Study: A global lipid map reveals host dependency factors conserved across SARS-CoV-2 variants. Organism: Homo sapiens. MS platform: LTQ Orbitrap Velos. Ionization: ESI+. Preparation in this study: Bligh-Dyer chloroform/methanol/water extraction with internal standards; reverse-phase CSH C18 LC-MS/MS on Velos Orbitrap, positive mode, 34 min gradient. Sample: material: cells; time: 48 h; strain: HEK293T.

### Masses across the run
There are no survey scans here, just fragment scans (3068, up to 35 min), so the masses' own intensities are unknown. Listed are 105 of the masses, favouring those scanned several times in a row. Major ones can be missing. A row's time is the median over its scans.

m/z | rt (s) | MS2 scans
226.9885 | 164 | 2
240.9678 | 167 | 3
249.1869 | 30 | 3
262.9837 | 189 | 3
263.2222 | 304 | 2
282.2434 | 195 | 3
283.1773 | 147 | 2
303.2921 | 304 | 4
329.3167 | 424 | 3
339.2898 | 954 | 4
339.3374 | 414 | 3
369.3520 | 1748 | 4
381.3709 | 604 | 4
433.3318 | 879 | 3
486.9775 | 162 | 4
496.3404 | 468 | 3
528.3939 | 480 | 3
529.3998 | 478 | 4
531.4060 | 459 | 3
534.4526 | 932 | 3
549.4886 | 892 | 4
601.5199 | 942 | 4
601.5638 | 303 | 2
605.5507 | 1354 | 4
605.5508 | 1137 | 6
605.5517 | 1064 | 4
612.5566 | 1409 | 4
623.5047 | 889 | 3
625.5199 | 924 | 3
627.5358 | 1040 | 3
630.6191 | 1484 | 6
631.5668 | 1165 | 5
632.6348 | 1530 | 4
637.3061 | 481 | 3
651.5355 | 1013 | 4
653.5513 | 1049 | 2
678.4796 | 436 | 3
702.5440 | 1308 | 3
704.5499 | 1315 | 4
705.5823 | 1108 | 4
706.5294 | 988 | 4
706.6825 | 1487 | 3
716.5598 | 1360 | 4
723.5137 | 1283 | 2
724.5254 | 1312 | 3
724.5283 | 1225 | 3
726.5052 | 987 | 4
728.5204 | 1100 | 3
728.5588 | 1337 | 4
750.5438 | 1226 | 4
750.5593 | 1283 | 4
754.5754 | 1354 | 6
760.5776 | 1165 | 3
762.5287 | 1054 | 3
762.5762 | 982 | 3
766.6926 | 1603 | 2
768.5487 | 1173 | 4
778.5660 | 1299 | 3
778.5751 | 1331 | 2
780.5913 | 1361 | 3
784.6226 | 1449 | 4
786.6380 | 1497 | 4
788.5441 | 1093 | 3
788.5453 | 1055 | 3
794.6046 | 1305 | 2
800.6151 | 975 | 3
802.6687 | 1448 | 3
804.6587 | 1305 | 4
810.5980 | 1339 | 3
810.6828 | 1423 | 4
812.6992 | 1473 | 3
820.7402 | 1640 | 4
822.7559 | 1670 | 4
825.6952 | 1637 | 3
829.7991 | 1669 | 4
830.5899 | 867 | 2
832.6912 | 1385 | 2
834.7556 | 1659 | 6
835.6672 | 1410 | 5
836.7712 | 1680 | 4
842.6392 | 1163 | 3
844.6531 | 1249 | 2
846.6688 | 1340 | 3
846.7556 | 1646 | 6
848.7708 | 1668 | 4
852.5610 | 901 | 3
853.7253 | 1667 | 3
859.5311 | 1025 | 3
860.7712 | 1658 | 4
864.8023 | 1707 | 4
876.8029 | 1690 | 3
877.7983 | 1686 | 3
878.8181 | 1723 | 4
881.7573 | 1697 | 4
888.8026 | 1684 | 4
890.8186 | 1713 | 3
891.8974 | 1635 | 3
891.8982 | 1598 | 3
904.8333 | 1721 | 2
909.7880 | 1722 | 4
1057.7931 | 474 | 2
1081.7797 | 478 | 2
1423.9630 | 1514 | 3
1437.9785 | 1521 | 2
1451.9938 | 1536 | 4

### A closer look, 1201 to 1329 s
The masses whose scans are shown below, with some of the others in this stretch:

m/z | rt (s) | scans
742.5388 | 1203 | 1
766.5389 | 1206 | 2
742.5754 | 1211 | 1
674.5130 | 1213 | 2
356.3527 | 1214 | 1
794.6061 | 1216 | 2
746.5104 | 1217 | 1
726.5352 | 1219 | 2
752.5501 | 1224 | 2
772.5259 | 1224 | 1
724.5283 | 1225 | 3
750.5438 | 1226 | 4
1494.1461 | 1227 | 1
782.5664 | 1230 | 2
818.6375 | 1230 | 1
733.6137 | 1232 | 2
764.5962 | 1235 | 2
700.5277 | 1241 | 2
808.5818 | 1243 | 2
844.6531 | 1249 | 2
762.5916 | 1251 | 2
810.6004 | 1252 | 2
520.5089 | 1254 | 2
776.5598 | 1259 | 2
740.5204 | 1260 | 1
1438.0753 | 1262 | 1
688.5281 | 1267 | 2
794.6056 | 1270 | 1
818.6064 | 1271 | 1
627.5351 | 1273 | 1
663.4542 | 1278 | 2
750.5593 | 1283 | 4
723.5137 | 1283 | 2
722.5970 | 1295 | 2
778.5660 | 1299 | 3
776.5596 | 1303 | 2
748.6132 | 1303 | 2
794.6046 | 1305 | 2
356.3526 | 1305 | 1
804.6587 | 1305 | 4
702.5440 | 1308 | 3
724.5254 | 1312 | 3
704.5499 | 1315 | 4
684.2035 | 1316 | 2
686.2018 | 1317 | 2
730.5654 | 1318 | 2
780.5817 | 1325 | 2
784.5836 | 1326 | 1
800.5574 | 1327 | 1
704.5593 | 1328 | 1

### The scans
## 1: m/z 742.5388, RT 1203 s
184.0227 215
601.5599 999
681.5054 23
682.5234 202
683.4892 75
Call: Best ion formula, uncertain: C41H77NO8P+. This scan alone may not settle the call.

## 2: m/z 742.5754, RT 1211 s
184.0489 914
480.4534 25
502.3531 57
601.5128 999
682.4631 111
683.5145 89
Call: Best ion formula, uncertain: C42H81NO7P+. This scan alone may not settle the call. Confidence 0.76.

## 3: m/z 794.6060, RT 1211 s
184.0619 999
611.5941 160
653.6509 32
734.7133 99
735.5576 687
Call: Best ion formula, uncertain: C46H85NO7P+. This scan alone may not settle the call.

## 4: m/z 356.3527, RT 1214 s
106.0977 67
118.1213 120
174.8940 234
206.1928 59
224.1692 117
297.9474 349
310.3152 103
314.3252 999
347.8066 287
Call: The ion is C22H46NO2+. Much of the strong signal is not assigned to this ion.

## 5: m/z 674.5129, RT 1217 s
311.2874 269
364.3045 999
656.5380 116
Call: Best ion formula, uncertain: C37H73NO7P+. This scan alone may not settle the call.

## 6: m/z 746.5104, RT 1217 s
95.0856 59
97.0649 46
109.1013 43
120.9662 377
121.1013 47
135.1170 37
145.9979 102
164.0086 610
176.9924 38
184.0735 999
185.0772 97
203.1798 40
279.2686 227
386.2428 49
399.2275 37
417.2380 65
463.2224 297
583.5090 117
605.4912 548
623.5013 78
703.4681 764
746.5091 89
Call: Best ion formula, uncertain: C41H74NNaO7P+. Confidence 0.72. Likely class: Glycerophospholipids.
Peaks:
746.5091 = C41H74NNaO7P+ precursor
703.4681 = C39H69NaO7P+ (loss of C2H5N)
605.4912 = C39H66NaO3+
463.2224 = C23H37NaO6P+
417.2380 = C19H39NaO6P+
386.2428 = C18H38NNaO4P+
279.2686 = C19H35O+
164.0086 = C2H8NNaO4P+
145.9979 = C2H6NNaO3P+
121.1013 = C9H13+
109.1013 = C8H13+
97.0649 = C6H9O+
95.0856 = C7H11+

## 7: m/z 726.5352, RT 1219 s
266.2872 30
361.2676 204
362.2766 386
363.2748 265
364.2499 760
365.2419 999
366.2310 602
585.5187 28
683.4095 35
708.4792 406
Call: The ion is C41H75NO7P+. The selected precursor is its M+2 isotope peak.

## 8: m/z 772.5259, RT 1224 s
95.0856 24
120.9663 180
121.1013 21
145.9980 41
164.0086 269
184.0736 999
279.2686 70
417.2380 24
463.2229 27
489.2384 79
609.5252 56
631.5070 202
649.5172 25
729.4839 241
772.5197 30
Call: Best ion formula, uncertain: C43H76NNaO7P+. Confidence 0.76. Likely class: Glycerophospholipids.
Peaks:
772.5197 = C43H76NNaO7P+ precursor
729.4839 = C41H71NaO7P+ (loss of C2H5N)
631.5070 = C41H68NaO3+
609.5252 = C41H69O3+
489.2384 = C25H39NaO6P+
279.2686 = C19H35O+
164.0086 = C2H8NNaO4P+
145.9980 = C2H6NNaO3P+

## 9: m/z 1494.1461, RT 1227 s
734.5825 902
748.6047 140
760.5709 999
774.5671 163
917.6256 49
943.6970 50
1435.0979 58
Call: Best ion formula, uncertain: C80H164N2NaO16P2+. This ion alone may not settle the call. Much of the strong signal is not assigned to this ion.

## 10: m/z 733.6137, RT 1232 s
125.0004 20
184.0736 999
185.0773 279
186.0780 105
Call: Best ion formula, uncertain: C41H84N2O6P+. The selected precursor is its M+2 isotope peak. Confidence 0.84.

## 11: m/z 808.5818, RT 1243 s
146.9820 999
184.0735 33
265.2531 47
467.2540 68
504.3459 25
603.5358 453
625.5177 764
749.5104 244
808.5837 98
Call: The ion is C44H84NNaO8P+. Confidence 0.95. Likely class: Glycerophospholipids.
Peaks:
808.5837 = C44H84NNaO8P+ precursor
749.5104 = C41H75NaO8P+ (loss of C3H9N)
603.5358 = C39H71O4+
467.2540 = C23H41NaO6P+
265.2531 = C18H33O+
146.9820 = C2H5NaO4P+

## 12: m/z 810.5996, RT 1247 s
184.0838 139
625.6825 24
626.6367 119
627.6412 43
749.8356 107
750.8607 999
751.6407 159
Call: The ion is C46H85NO8P+. This scan alone may not settle the call. Much of the strong signal is not assigned to this ion.

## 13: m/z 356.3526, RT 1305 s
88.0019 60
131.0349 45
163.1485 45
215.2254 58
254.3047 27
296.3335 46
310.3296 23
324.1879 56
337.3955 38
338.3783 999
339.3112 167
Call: The ion is C22H46NO2+. Much of the strong signal is not assigned to this ion.

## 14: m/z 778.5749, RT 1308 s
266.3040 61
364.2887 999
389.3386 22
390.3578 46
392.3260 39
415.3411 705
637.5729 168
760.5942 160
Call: Best ion formula, uncertain: C45H81NO7P+.
Peaks:
390.3578 = C22H48NO4+

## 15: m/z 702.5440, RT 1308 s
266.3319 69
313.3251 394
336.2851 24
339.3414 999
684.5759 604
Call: Best ion formula, uncertain: C39H77NO7P+. This scan alone may not settle the call. Much of the strong signal is not assigned to this ion.

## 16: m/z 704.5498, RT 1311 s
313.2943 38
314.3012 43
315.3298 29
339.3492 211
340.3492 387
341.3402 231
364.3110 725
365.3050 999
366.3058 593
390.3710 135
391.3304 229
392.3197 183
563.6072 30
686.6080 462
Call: Best ion formula, uncertain: C39H77NO7P+. The selected precursor is its M+2 isotope peak. Confidence 0.65.

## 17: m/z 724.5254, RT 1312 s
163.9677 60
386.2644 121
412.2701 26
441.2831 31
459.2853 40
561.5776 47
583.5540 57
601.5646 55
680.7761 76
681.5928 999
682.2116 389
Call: The ion is C39H76NNaO7P+. This scan alone may not settle the call. Much of the strong signal is not assigned to this ion.

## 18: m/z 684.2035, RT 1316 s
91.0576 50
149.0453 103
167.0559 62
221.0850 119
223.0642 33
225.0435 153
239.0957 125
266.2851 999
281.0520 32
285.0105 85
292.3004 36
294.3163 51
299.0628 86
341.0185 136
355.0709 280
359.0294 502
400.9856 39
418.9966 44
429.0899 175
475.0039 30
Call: Likely siloxane background ion. Confidence 0.95.

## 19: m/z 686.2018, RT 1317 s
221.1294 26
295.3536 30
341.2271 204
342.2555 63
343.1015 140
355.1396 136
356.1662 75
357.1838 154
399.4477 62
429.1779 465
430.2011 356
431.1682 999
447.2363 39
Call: Likely siloxane background ion. This scan alone may not settle the call. Confidence 0.93.

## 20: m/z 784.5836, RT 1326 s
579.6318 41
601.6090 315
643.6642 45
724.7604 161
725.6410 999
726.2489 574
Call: Best ion formula, uncertain: C42H84NNaO8P+. This scan alone may not settle the call. Much of the strong signal is not assigned to this ion.

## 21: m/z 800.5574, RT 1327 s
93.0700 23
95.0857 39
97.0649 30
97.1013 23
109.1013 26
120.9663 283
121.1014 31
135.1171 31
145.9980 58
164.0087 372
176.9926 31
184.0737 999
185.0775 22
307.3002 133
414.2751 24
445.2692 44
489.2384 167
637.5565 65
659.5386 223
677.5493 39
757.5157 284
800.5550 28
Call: Best ion formula, uncertain: C45H80NNaO7P+. Confidence 0.74. Likely class: Glycerophospholipids.
Peaks:
800.5550 = C45H80NNaO7P+ precursor
757.5157 = C43H75NaO7P+ (loss of C2H5N)
637.5565 = C43H73O3+
489.2384 = C25H39NaO6P+
445.2692 = C21H43NaO6P+
307.3002 = C21H39O+
164.0087 = C2H8NNaO4P+
145.9980 = C2H6NNaO3P+

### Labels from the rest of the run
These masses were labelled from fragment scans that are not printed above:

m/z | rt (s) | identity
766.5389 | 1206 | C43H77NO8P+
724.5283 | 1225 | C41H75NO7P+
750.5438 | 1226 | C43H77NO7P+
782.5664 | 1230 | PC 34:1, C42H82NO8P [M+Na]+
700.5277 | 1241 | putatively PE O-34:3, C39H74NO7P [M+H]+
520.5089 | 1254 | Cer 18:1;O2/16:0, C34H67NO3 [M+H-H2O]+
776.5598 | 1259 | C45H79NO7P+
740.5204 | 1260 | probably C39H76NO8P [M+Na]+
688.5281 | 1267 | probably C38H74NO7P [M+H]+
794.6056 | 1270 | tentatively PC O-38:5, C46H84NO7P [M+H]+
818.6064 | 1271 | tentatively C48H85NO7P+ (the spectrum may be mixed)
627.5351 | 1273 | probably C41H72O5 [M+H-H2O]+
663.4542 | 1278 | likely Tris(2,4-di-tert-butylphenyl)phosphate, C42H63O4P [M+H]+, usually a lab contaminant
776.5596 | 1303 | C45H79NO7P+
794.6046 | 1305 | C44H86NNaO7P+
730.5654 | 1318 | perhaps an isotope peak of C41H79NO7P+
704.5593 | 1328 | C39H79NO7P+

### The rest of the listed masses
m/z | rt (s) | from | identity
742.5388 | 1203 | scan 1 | tentatively C41H77NO8P+
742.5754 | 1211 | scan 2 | tentatively C42H81NO7P+
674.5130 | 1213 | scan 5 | tentatively C37H73NO7P+
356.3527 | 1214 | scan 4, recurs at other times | probably C22H46NO2+ (the spectrum may be mixed) (perhaps background, or a peak's tail)
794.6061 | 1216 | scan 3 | tentatively C46H85NO7P+
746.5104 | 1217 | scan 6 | tentatively C41H74NNaO7P+
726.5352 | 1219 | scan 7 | perhaps an isotope peak of C41H75NO7P+
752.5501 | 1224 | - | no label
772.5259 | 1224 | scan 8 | tentatively C43H76NNaO7P+
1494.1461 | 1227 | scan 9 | tentatively C80H164N2NaO16P2+ (the spectrum may be mixed)
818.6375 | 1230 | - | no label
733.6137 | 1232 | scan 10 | perhaps an isotope peak of C41H84N2O6P+
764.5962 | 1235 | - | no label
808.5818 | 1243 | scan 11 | C44H84NNaO8P+
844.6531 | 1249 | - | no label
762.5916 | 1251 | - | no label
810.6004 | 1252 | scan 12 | probably C46H85NO8P+ (the spectrum may be mixed)
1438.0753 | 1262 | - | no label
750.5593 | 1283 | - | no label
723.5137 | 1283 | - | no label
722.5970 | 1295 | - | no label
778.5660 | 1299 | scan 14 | tentatively C45H81NO7P+
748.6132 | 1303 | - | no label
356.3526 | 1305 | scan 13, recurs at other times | probably C22H46NO2+ (the spectrum may be mixed) (perhaps background, or a peak's tail)
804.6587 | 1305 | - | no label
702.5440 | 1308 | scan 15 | tentatively C39H77NO7P+ (the spectrum may be mixed)
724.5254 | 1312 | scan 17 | probably C39H76NNaO7P+ (the spectrum may be mixed)
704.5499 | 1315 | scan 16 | perhaps an isotope peak of C39H77NO7P+
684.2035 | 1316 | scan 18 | probably a siloxane background ion
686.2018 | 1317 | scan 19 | probably a siloxane background ion
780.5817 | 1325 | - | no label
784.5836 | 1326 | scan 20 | tentatively C42H84NNaO8P+ (the spectrum may be mixed)
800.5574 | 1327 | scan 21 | tentatively C45H80NNaO7P+